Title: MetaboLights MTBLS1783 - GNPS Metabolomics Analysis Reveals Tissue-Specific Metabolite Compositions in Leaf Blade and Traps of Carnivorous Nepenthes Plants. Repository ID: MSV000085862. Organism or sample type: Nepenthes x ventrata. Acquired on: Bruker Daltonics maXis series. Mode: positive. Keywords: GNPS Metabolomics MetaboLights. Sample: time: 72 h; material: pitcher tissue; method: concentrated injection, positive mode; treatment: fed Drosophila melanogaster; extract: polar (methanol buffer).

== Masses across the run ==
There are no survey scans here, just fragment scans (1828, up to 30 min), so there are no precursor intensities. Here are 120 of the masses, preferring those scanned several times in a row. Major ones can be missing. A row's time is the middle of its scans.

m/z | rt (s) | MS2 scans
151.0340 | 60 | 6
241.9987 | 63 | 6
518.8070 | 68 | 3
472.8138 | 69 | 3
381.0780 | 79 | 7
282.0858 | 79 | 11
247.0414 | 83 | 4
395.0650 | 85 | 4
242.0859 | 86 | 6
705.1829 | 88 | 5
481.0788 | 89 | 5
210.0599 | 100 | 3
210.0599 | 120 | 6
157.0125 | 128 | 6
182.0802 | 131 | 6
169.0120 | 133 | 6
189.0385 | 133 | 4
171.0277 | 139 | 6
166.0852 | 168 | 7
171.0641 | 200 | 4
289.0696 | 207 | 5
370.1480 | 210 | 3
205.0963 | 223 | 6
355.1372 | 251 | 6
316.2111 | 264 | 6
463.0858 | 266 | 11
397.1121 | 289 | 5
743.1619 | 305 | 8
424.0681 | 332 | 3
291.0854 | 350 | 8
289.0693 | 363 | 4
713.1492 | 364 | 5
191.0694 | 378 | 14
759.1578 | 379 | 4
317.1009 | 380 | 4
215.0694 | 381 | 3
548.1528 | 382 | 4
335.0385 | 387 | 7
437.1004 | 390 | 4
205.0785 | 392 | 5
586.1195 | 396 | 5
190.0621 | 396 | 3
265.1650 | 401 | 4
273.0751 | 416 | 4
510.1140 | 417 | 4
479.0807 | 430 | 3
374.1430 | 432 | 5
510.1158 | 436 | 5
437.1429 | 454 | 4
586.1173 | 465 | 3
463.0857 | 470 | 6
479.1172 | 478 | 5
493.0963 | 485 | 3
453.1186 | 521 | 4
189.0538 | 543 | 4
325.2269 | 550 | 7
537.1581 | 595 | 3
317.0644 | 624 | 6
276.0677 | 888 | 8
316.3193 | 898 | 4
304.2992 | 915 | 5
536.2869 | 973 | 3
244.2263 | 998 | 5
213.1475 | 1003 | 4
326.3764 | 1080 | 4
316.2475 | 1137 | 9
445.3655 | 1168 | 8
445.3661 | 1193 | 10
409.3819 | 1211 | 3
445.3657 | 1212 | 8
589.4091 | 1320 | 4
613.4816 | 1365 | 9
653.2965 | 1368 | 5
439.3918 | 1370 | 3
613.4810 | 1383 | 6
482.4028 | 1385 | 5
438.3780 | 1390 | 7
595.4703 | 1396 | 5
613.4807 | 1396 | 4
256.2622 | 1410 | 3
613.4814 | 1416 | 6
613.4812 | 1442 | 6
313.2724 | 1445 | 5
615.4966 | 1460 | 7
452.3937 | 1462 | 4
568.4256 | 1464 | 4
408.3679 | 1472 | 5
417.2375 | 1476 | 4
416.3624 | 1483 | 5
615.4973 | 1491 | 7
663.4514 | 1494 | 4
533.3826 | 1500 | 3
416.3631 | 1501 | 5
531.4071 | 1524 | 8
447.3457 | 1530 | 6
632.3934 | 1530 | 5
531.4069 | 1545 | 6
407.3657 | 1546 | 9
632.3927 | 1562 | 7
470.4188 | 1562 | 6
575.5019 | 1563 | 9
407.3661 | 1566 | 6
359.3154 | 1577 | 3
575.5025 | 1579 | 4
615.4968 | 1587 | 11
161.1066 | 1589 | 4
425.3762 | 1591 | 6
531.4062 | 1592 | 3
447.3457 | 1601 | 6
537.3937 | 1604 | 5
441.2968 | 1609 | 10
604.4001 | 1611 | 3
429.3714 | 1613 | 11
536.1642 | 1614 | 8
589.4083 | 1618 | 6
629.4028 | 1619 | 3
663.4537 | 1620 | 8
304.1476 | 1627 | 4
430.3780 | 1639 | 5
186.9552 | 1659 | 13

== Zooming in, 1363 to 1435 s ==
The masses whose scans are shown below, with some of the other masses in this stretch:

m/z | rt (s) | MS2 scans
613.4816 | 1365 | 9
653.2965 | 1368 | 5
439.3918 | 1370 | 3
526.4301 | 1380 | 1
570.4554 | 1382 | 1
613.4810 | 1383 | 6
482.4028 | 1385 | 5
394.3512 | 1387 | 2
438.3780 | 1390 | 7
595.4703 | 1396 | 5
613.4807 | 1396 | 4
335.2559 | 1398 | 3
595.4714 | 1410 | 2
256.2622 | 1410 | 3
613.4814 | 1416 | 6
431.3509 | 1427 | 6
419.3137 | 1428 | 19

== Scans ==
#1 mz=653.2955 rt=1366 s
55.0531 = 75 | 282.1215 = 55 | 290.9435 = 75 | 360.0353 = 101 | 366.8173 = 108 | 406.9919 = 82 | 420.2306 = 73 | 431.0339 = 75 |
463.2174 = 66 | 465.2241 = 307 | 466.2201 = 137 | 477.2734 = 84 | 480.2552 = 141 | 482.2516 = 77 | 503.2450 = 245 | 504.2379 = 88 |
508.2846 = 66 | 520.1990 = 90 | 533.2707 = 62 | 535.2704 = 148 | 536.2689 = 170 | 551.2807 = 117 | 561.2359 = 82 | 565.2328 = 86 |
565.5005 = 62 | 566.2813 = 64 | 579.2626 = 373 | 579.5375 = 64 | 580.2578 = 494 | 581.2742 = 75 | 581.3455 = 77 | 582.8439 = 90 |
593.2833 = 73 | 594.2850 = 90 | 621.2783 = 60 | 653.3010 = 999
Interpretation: C37H41N4O7+; most likely C37H40N4O7 as [M+H]+. No structure assigned. A better scan would help confirm this. Confidence 0.72.
Annotated peaks:
  653.3010 = precursor
  581.2742 = C34H37N4O5+ (C3H4O2 lost)
  579.2626 = C34H35N4O5+ (C3H6O2 lost)
  565.2328 = C34H33N2O6+ (C3H8N2O lost)
  520.1990 = C35H26N3O2+
  508.2846 = C34H38NO3+
  504.2379 = C30H34NO6+
  482.2516 = C28H36NO6+
  466.2201 = C27H32NO6+
  282.1215 = C16H16N3O2+
  55.0531 = C4H7+

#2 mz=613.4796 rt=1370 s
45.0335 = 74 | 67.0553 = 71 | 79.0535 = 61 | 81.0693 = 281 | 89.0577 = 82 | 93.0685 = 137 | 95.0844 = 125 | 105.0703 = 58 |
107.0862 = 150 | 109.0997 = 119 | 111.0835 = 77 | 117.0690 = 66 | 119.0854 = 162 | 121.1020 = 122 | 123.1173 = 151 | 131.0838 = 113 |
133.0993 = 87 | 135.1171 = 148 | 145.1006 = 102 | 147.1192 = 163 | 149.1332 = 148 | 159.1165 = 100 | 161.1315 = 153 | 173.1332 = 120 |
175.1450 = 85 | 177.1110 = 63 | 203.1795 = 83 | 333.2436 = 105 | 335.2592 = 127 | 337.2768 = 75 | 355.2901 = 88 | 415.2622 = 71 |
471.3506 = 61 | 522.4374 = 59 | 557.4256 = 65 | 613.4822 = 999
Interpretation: C39H65O5+; most likely C39H64O5 as [M+H]+. No structure assigned. Confidence 0.92. Class: Glycerolipids.
Annotated peaks:
  613.4822 = precursor
  335.2592 = C21H35O3+
  333.2436 = C21H33O3+
  203.1795 = C15H23+
  173.1332 = C13H17+
  161.1315 = C12H17+
  159.1165 = C12H15+
  149.1332 = C11H17+
  145.1006 = C11H13+
  135.1171 = C10H15+
  123.1173 = C9H15+
  121.1020 = C9H13+
  119.0854 = C9H11+
  117.0690 = C9H9+
  109.0997 = C8H13+
  107.0862 = C8H11+
  105.0703 = C8H9+
  95.0844 = C7H11+
  93.0685 = C7H9+
  81.0693 = C6H9+
  79.0535 = C6H7+
  67.0553 = C5H7+
  45.0335 = C2H5O+

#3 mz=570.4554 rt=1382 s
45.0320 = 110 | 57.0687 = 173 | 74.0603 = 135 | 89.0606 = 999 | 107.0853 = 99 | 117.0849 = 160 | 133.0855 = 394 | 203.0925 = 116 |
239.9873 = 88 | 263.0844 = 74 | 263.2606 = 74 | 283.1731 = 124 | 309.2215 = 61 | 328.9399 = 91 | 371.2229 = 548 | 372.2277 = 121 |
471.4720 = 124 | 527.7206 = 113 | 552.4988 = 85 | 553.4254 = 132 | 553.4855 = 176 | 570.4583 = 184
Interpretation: Ion formula probably C29H64NO9+. Confidence 0.51.
Annotated peaks:
  570.4583 = precursor
  553.4254 = C29H61O9+ (NH3 lost)
  309.2215 = C22H29O+
  283.1731 = C12H27O7+
  203.0925 = C9H15O5+
  133.0855 = C6H13O3+
  107.0853 = C8H11+
  89.0606 = C4H9O2+
  57.0687 = C4H9+

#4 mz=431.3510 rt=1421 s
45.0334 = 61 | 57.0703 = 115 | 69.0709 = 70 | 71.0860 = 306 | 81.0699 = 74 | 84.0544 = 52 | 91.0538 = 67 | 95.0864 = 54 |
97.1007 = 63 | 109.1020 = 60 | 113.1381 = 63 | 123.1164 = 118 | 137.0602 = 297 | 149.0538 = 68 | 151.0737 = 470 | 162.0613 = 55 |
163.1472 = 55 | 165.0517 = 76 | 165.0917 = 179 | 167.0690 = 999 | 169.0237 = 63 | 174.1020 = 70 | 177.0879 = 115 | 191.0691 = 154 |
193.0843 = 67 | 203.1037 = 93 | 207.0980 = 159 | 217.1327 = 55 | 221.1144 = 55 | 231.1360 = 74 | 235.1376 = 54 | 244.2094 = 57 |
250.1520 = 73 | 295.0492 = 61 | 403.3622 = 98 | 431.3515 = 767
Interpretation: Ion formula probably C28H47O3+. Confidence 0.88.
Annotated peaks:
  431.3515 = precursor
  231.1360 = C15H19O2+
  193.0843 = C11H13O3+
  191.0691 = C11H11O3+
  167.0690 = C9H11O3+
  165.0917 = C10H13O2+
  163.1472 = C12H19+
  137.0602 = C8H9O2+
  123.1164 = C9H15+
  109.1020 = C8H13+
  97.1007 = C7H13+
  95.0864 = C7H11+
  91.0538 = C7H7+
  81.0699 = C6H9+
  71.0860 = C5H11+
  69.0709 = C5H9+
  57.0703 = C4H9+
  45.0334 = C2H5O+

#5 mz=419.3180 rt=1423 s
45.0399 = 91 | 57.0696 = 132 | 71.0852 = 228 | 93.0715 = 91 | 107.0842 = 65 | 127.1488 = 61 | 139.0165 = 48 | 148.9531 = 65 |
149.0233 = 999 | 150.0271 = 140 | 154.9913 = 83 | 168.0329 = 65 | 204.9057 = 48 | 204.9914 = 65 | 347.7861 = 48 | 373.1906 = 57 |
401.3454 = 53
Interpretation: C26H43O4+; most likely C26H42O4 as [M+H]+. No structure assigned. Confidence 0.83. Class: Benzene and substituted derivatives. A better scan would help confirm this.
Annotated peaks:
  149.0233 = C8H5O3+
  127.1488 = C9H19+
  107.0842 = C8H11+
  71.0852 = C5H11+
  57.0696 = C4H9+
Chance of each structure for C26H42O4 [M+H]+:
  Diisononyl phthalate, CC(C)CCCCCCOC(=O)c1ccccc1C(=O)OCCCCCCC(C)C 23%
  Octyl decyl phthalate, CCCCCCCCCCOC(=O)c1ccccc1C(=O)OCCCCCCCC 4%
  bis(4,5-dimethylheptyl) benzene-1,2-dicarboxylate, CCC(C)C(C)CCCOC(=O)c1ccccc1C(=O)OCCCC(C)C(C)CC 3%
  none of these 70%

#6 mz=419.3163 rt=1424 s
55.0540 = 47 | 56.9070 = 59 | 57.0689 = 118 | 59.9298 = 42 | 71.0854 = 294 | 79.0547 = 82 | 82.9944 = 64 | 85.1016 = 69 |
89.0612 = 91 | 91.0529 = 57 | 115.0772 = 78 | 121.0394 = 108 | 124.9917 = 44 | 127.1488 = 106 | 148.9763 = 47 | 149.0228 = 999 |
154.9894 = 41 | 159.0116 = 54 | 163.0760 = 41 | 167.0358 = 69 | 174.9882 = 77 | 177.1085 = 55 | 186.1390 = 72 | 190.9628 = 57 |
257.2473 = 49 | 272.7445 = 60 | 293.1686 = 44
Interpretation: C26H43O4+; most likely C26H42O4 as [M+H]+. No structure assigned. Confidence 0.75. Class: Benzene and substituted derivatives.
Annotated peaks:
  257.2473 = C16H33O2+
  163.0760 = C10H11O2+
  149.0228 = C8H5O3+
  127.1488 = C9H19+
  91.0529 = C7H7+
  85.1016 = C6H13+
  79.0547 = C6H7+
  71.0854 = C5H11+
  57.0689 = C4H9+
  55.0540 = C4H7+

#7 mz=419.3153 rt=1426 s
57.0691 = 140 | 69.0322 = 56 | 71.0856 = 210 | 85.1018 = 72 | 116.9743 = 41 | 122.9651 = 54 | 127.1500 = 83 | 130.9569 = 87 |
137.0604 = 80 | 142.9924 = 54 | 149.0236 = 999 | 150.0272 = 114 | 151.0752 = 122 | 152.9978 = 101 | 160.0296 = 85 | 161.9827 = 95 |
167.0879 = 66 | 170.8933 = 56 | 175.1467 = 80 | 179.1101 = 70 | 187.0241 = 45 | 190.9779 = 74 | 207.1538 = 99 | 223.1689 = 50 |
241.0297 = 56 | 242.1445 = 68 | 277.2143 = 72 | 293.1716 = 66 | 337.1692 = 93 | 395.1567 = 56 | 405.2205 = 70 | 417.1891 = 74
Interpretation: C26H43O4+; most likely C26H42O4 as [M+H]+. No structure assigned. Confidence 0.72. Class: Benzene and substituted derivatives.
Annotated peaks:
  277.2143 = C18H29O2+
  223.1689 = C14H23O2+
  175.1467 = C13H19+
  151.0752 = C9H11O2+
  149.0236 = C8H5O3+
  137.0604 = C8H9O2+
  85.1018 = C6H13+
  71.0856 = C5H11+
  69.0322 = C4H5O+
  57.0691 = C4H9+
Chance of each structure for C26H42O4 [M+H]+:
  Diisononyl phthalate, CC(C)CCCCCCOC(=O)c1ccccc1C(=O)OCCCCCCC(C)C 7%
  Octyl decyl phthalate, CCCCCCCCCCOC(=O)c1ccccc1C(=O)OCCCCCCCC 4%
  none of these 89%

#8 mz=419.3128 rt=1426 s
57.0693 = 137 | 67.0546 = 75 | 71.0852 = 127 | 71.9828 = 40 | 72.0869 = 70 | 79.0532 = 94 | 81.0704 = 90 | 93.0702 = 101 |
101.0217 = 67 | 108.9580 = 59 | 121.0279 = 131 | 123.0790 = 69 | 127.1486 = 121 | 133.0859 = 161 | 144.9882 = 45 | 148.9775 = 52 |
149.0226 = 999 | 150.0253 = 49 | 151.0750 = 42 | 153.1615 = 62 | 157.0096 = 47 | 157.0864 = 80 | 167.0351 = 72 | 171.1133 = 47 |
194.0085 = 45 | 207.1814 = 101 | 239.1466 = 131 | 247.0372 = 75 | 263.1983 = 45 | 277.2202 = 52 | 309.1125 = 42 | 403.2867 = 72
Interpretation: C26H43O4+; most likely C26H42O4 as [M+H]+. No structure assigned. Confidence 0.85.
Annotated peaks:
  403.2867 = C25H39O4+ (CH4 lost)
  263.1983 = C17H27O2+
  157.0864 = C8H13O3+
  151.0750 = C9H11O2+
  149.0226 = C8H5O3+
  127.1486 = C9H19+
  123.0790 = C8H11O+
  121.0279 = C7H5O2+
  93.0702 = C7H9+
  81.0704 = C6H9+
  79.0532 = C6H7+
  71.0852 = C5H11+
  67.0546 = C5H7+
  57.0693 = C4H9+
Chance of each structure for C26H42O4 [M+H]+:
  Diisononyl phthalate, CC(C)CCCCCCOC(=O)c1ccccc1C(=O)OCCCCCCC(C)C 17%
  bis(3,7-dimethylocta-1,6-dien-3-yl) hexanedioate, C=CC(C)(CCC=C(C)C)OC(=O)CCCCC(=O)OC(C)(C=C)CCC=C(C)C 5%
  CC(=O)OC1CCC2(C)C(CCC3C2CCC2(C)C(C(C)CCC(=O)O)CCC32)C1 3%
  none of these 75%

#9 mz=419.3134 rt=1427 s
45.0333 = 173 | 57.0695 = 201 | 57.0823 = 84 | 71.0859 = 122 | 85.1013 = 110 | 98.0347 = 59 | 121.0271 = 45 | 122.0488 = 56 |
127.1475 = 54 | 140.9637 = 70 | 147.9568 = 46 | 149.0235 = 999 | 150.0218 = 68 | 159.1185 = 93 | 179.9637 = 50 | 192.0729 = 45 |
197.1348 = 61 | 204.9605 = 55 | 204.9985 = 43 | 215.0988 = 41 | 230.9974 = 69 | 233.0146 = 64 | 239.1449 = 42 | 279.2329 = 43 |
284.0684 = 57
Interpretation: C26H43O4+; most likely C26H42O4 as [M+H]+. No structure assigned. Confidence 0.90. Class: Benzene and substituted derivatives.
Annotated peaks:
  279.2329 = C18H31O2+
  149.0235 = C8H5O3+
  127.1475 = C9H19+
  121.0271 = C7H5O2+
  85.1013 = C6H13+
  71.0859 = C5H11+
  57.0695 = C4H9+
  45.0333 = C2H5O+
Chance of each structure for C26H42O4 [M+H]+:
  Diisononyl phthalate, CC(C)CCCCCCOC(=O)c1ccccc1C(=O)OCCCCCCC(C)C 26%
  Octyl decyl phthalate, CCCCCCCCCCOC(=O)c1ccccc1C(=O)OCCCCCCCC 5%
  Dinonyl phthalate, CCCCCCCCCOC(=O)c1ccccc1C(=O)OCCCCCCCCC 3%
  none of these 66%

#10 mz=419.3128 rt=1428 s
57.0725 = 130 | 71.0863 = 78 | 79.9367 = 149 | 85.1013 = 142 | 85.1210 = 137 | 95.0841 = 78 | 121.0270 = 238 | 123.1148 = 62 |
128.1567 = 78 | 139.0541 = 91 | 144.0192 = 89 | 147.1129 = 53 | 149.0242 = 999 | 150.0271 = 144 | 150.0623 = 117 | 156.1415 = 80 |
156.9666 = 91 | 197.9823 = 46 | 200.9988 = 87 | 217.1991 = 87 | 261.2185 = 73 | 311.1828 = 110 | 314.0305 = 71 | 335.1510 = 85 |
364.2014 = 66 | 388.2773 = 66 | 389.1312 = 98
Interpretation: [M+H]+ of C26H42O4; a weak lead is Diisononyl phthalate, CC(C)CCCCCCOC(=O)c1ccccc1C(=O)OCCCCCCC(C)C or something close to it. Confidence 0.56. Class: Benzene and substituted derivatives.
Annotated peaks:
  149.0242 = C8H5O3+
  139.0541 = C11H7+
  121.0270 = C7H5O2+
  95.0841 = C7H11+
  85.1013 = C6H13+
  71.0863 = C5H11+
Chance of each structure for C26H42O4 [M+H]+:
  Diisononyl phthalate, CC(C)CCCCCCOC(=O)c1ccccc1C(=O)OCCCCCCC(C)C 9%
  Octyl decyl phthalate, CCCCCCCCCCOC(=O)c1ccccc1C(=O)OCCCCCCCC 8%
  Dinonyl phthalate, CCCCCCCCCOC(=O)c1ccccc1C(=O)OCCCCCCCCC 3%
  none of these 80%

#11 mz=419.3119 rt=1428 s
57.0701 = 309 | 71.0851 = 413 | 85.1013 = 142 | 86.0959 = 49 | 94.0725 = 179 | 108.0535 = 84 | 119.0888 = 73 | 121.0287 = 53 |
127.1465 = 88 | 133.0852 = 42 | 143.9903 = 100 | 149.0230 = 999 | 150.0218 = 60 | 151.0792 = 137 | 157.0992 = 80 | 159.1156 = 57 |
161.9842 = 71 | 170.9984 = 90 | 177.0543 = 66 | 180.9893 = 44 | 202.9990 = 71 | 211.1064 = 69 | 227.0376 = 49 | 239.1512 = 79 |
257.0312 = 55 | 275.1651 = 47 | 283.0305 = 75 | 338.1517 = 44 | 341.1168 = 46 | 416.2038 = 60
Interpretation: Ion formula probably C26H43O4+. Confidence 0.68. Class: Benzene and substituted derivatives.
Annotated peaks:
  275.1651 = C17H23O3+
  177.0543 = C10H9O3+
  159.1156 = C12H15+
  149.0230 = C8H5O3+
  127.1465 = C9H19+
  121.0287 = C7H5O2+
  85.1013 = C6H13+
  71.0851 = C5H11+
  57.0701 = C4H9+
Chance of each structure for C26H42O4 [M+H]+:
  Diisononyl phthalate, CC(C)CCCCCCOC(=O)c1ccccc1C(=O)OCCCCCCC(C)C 11%
  none of these 89%

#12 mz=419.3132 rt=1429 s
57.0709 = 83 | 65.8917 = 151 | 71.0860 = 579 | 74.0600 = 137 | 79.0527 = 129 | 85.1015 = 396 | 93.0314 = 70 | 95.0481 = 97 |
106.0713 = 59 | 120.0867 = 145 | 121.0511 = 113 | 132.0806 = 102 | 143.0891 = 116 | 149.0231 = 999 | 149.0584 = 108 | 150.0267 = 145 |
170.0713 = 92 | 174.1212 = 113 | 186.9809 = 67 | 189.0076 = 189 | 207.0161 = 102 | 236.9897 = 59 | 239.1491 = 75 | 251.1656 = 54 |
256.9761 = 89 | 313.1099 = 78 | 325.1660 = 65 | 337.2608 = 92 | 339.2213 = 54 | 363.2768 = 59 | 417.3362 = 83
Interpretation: C26H43O4+; most likely C26H42O4 as [M+H]+. No structure assigned. Confidence 0.82. Class: Benzene and substituted derivatives. A better scan would help confirm this.
Annotated peaks:
  251.1656 = C15H23O3+
  149.0584 = C9H9O2+
  149.0231 = C8H5O3+
  95.0481 = C6H7O+
  85.1015 = C6H13+
  79.0527 = C6H7+
  71.0860 = C5H11+
  57.0709 = C4H9+
Chance of each structure for C26H42O4 [M+H]+:
  Diisononyl phthalate, CC(C)CCCCCCOC(=O)c1ccccc1C(=O)OCCCCCCC(C)C 17%
  Octyl decyl phthalate, CCCCCCCCCCOC(=O)c1ccccc1C(=O)OCCCCCCCC 5%
  Maxacalcitol, C=C1C(=CC=C2CCCC3(C)C2CCC3C(C)OCCC(C)(C)O)CC(O)CC1O 3%
  bis(4,5,5-trimethylhexyl) benzene-1,2-dicarboxylate, CC(CCCOC(=O)c1ccccc1C(=O)OCCCC(C)C(C)(C)C)C(C)(C)C 3%
  Dinonyl phthalate, CCCCCCCCCOC(=O)c1ccccc1C(=O)OCCCCCCCCC 3%
  none of these 69%

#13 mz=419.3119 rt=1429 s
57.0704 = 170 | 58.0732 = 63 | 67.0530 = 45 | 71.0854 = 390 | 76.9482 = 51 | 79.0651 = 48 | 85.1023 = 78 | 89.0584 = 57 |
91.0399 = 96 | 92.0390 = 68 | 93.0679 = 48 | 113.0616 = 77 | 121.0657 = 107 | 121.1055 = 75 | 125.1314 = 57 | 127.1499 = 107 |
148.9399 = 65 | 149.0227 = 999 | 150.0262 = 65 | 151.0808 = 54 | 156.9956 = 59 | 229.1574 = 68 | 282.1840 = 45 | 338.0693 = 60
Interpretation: By mass alone: 125.1314 C9H17+, 121.0657 C8H9O+, 89.0584 C4H9O2+, 85.1023 C6H13+, 71.0854 C5H11+, 57.0704 C4H9+. Ranked ion formulas (unconfirmed): C26H43O4+, score 0.32; C24H44NaO4+, score 0.08. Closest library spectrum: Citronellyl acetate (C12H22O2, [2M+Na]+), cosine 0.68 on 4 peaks; too weak to name it.

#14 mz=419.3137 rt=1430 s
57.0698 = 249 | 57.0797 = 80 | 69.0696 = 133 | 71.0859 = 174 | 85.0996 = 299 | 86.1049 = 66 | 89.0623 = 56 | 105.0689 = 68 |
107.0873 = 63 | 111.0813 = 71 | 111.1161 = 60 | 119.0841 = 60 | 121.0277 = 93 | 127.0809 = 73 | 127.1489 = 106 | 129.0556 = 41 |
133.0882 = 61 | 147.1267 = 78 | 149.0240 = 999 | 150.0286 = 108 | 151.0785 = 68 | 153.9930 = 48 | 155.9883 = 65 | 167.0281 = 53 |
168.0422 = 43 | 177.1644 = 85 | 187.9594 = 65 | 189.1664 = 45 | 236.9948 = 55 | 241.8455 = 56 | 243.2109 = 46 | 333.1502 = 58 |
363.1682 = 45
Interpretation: C26H43O4+; most likely C26H42O4 as [M+H]+. No structure assigned. Confidence 0.87. Class: Benzene and substituted derivatives.
Annotated peaks:
  243.2109 = C18H27+
  177.1644 = C13H21+
  149.0240 = C8H5O3+
  129.0556 = C6H9O3+
  127.1489 = C9H19+
  121.0277 = C7H5O2+
  119.0841 = C9H11+
  111.1161 = C8H15+
  111.0813 = C7H11O+
  105.0689 = C8H9+
  71.0859 = C5H11+
  69.0696 = C5H9+
  57.0698 = C4H9+
Chance of each structure for C26H42O4 [M+H]+:
  Diisononyl phthalate, CC(C)CCCCCCOC(=O)c1ccccc1C(=O)OCCCCCCC(C)C 18%
  Octyl decyl phthalate, CCCCCCCCCCOC(=O)c1ccccc1C(=O)OCCCCCCCC 4%
  bis(4,6-dimethylheptyl) benzene-1,2-dicarboxylate, CC(C)CC(C)CCCOC(=O)c1ccccc1C(=O)OCCCC(C)CC(C)C 4%
  none of these 74%

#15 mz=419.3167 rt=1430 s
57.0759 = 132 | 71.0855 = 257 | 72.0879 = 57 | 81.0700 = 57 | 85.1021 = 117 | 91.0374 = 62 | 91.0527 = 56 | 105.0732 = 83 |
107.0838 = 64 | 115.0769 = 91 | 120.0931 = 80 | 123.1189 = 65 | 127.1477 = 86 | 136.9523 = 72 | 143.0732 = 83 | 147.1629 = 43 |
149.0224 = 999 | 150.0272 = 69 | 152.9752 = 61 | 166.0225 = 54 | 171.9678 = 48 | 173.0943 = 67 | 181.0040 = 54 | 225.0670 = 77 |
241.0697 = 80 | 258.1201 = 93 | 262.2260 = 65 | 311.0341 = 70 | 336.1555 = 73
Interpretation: C26H43O4+; most likely C26H42O4 as [M+H]+. No structure assigned. Confidence 0.90. Class: Benzene and substituted derivatives.
Annotated peaks:
  173.0943 = C12H13O+
  149.0224 = C8H5O3+
  127.1477 = C9H19+
  91.0527 = C7H7+
  85.1021 = C6H13+
  81.0700 = C6H9+
  71.0855 = C5H11+

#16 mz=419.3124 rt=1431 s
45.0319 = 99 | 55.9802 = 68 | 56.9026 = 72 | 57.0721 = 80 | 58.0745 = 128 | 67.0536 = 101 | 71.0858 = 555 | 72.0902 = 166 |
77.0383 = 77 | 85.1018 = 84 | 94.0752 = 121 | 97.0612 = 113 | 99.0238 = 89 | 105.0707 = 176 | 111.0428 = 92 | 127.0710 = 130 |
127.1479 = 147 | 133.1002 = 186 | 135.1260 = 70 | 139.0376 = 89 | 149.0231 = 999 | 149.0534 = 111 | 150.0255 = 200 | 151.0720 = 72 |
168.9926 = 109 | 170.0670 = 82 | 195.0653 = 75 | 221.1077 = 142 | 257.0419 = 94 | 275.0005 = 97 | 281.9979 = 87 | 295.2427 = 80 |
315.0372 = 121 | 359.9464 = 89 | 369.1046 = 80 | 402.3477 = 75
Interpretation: C26H43O4+; most likely C26H42O4 as [M+H]+. No structure assigned. Confidence 0.84. Class: Benzene and substituted derivatives. A better scan would help confirm this.
Annotated peaks:
  195.0653 = C10H11O4+
  149.0231 = C8H5O3+
  139.0376 = C7H7O3+
  133.1002 = C10H13+
  127.1479 = C9H19+
  111.0428 = C6H7O2+
  105.0707 = C8H9+
  85.1018 = C6H13+
  77.0383 = C6H5+
  71.0858 = C5H11+
  67.0536 = C5H7+

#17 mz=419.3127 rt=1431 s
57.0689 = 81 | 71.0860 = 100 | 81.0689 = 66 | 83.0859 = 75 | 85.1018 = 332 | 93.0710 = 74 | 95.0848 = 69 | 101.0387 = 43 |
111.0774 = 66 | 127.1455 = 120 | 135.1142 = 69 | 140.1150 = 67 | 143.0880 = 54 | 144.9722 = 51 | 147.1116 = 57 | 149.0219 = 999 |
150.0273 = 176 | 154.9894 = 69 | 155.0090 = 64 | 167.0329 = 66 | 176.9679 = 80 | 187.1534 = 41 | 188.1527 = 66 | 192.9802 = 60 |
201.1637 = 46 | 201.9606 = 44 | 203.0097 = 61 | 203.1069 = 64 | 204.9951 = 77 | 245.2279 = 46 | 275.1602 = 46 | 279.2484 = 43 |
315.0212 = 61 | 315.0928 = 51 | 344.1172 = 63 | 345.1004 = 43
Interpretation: Ion formula probably C26H43O4+. Confidence 0.68. Class: Benzene and substituted derivatives.
Annotated peaks:
  203.1069 = C13H15O2+
  201.1637 = C15H21+
  167.0329 = C8H7O4+
  149.0219 = C8H5O3+
  101.0387 = C8H5+
  95.0848 = C7H11+
  85.1018 = C6H13+
  83.0859 = C6H11+
  81.0689 = C6H9+
  71.0860 = C5H11+
  57.0689 = C4H9+
Chance of each structure for C26H42O4 [M+H]+:
  Diisononyl phthalate, CC(C)CCCCCCOC(=O)c1ccccc1C(=O)OCCCCCCC(C)C 10%
  none of these 90%

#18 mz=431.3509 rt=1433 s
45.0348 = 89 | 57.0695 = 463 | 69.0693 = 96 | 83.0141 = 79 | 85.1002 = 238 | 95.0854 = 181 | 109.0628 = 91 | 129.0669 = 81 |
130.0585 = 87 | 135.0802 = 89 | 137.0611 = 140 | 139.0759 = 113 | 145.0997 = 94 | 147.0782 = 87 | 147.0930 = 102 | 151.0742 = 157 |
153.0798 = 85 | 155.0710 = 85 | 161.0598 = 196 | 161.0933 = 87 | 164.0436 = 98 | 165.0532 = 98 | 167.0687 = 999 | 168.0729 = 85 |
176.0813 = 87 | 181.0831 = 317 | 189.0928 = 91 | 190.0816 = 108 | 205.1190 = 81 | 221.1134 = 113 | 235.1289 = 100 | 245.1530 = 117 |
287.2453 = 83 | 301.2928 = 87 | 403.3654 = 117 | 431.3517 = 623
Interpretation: Ion formula probably C28H47O3+. Confidence 0.84.
Annotated peaks:
  431.3517 = precursor
  245.1530 = C16H21O2+
  167.0687 = C9H11O3+
  165.0532 = C9H9O3+
  161.0598 = C10H9O2+
  155.0710 = C8H11O3+
  151.0742 = C9H11O2+
  145.0997 = C11H13+
  139.0759 = C8H11O2+
  135.0802 = C9H11O+
  95.0854 = C7H11+
  85.1002 = C6H13+
  69.0693 = C5H9+
  57.0695 = C4H9+

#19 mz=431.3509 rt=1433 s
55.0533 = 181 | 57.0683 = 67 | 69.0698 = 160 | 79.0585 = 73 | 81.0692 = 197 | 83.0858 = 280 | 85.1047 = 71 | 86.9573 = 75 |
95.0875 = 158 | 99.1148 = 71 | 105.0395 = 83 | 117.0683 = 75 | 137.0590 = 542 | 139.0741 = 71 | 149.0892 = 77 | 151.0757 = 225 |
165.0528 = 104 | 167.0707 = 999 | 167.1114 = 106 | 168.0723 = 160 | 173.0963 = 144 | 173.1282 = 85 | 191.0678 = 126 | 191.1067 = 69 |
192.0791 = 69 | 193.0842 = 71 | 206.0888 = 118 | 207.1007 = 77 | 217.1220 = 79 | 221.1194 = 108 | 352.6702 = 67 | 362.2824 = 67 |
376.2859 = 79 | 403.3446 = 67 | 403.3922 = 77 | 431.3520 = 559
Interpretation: Ion formula probably C28H47O3+. Confidence 0.83.
Annotated peaks:
  431.3520 = precursor
  217.1220 = C14H17O2+
  207.1007 = C12H15O3+
  193.0842 = C11H13O3+
  191.1067 = C12H15O2+
  173.0963 = C12H13O+
  167.0707 = C9H11O3+
  151.0757 = C9H11O2+
  139.0741 = C8H11O2+
  137.0590 = C8H9O2+
  83.0858 = C6H11+
  81.0692 = C6H9+
  69.0698 = C5H9+
  55.0533 = C4H7+

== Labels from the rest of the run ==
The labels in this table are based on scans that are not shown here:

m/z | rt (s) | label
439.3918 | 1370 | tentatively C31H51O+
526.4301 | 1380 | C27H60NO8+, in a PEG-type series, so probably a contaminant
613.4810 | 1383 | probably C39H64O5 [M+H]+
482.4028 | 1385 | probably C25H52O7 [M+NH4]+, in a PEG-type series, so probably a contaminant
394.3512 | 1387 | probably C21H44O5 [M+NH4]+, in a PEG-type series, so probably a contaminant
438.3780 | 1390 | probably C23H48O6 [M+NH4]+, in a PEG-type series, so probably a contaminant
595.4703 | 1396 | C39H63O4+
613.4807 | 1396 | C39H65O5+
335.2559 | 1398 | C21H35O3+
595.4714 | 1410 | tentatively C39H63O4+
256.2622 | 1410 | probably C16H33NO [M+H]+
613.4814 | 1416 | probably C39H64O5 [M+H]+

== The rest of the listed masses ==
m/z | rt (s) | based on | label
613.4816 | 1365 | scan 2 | probably C39H64O5 [M+H]+
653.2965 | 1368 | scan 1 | probably C37H40N4O7 [M+H]+
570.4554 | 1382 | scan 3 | tentatively C29H64NO9+, in a PEG-type series, so probably a contaminant
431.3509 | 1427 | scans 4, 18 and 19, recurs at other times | tentatively C28H47O3+ (perhaps background, or a peak's tail)
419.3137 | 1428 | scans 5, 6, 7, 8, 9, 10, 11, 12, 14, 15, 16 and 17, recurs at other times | tentatively Diisononyl phthalate or an isomer, C26H42O4 [M+H]+, usually a lab contaminant (perhaps background, or a peak's tail)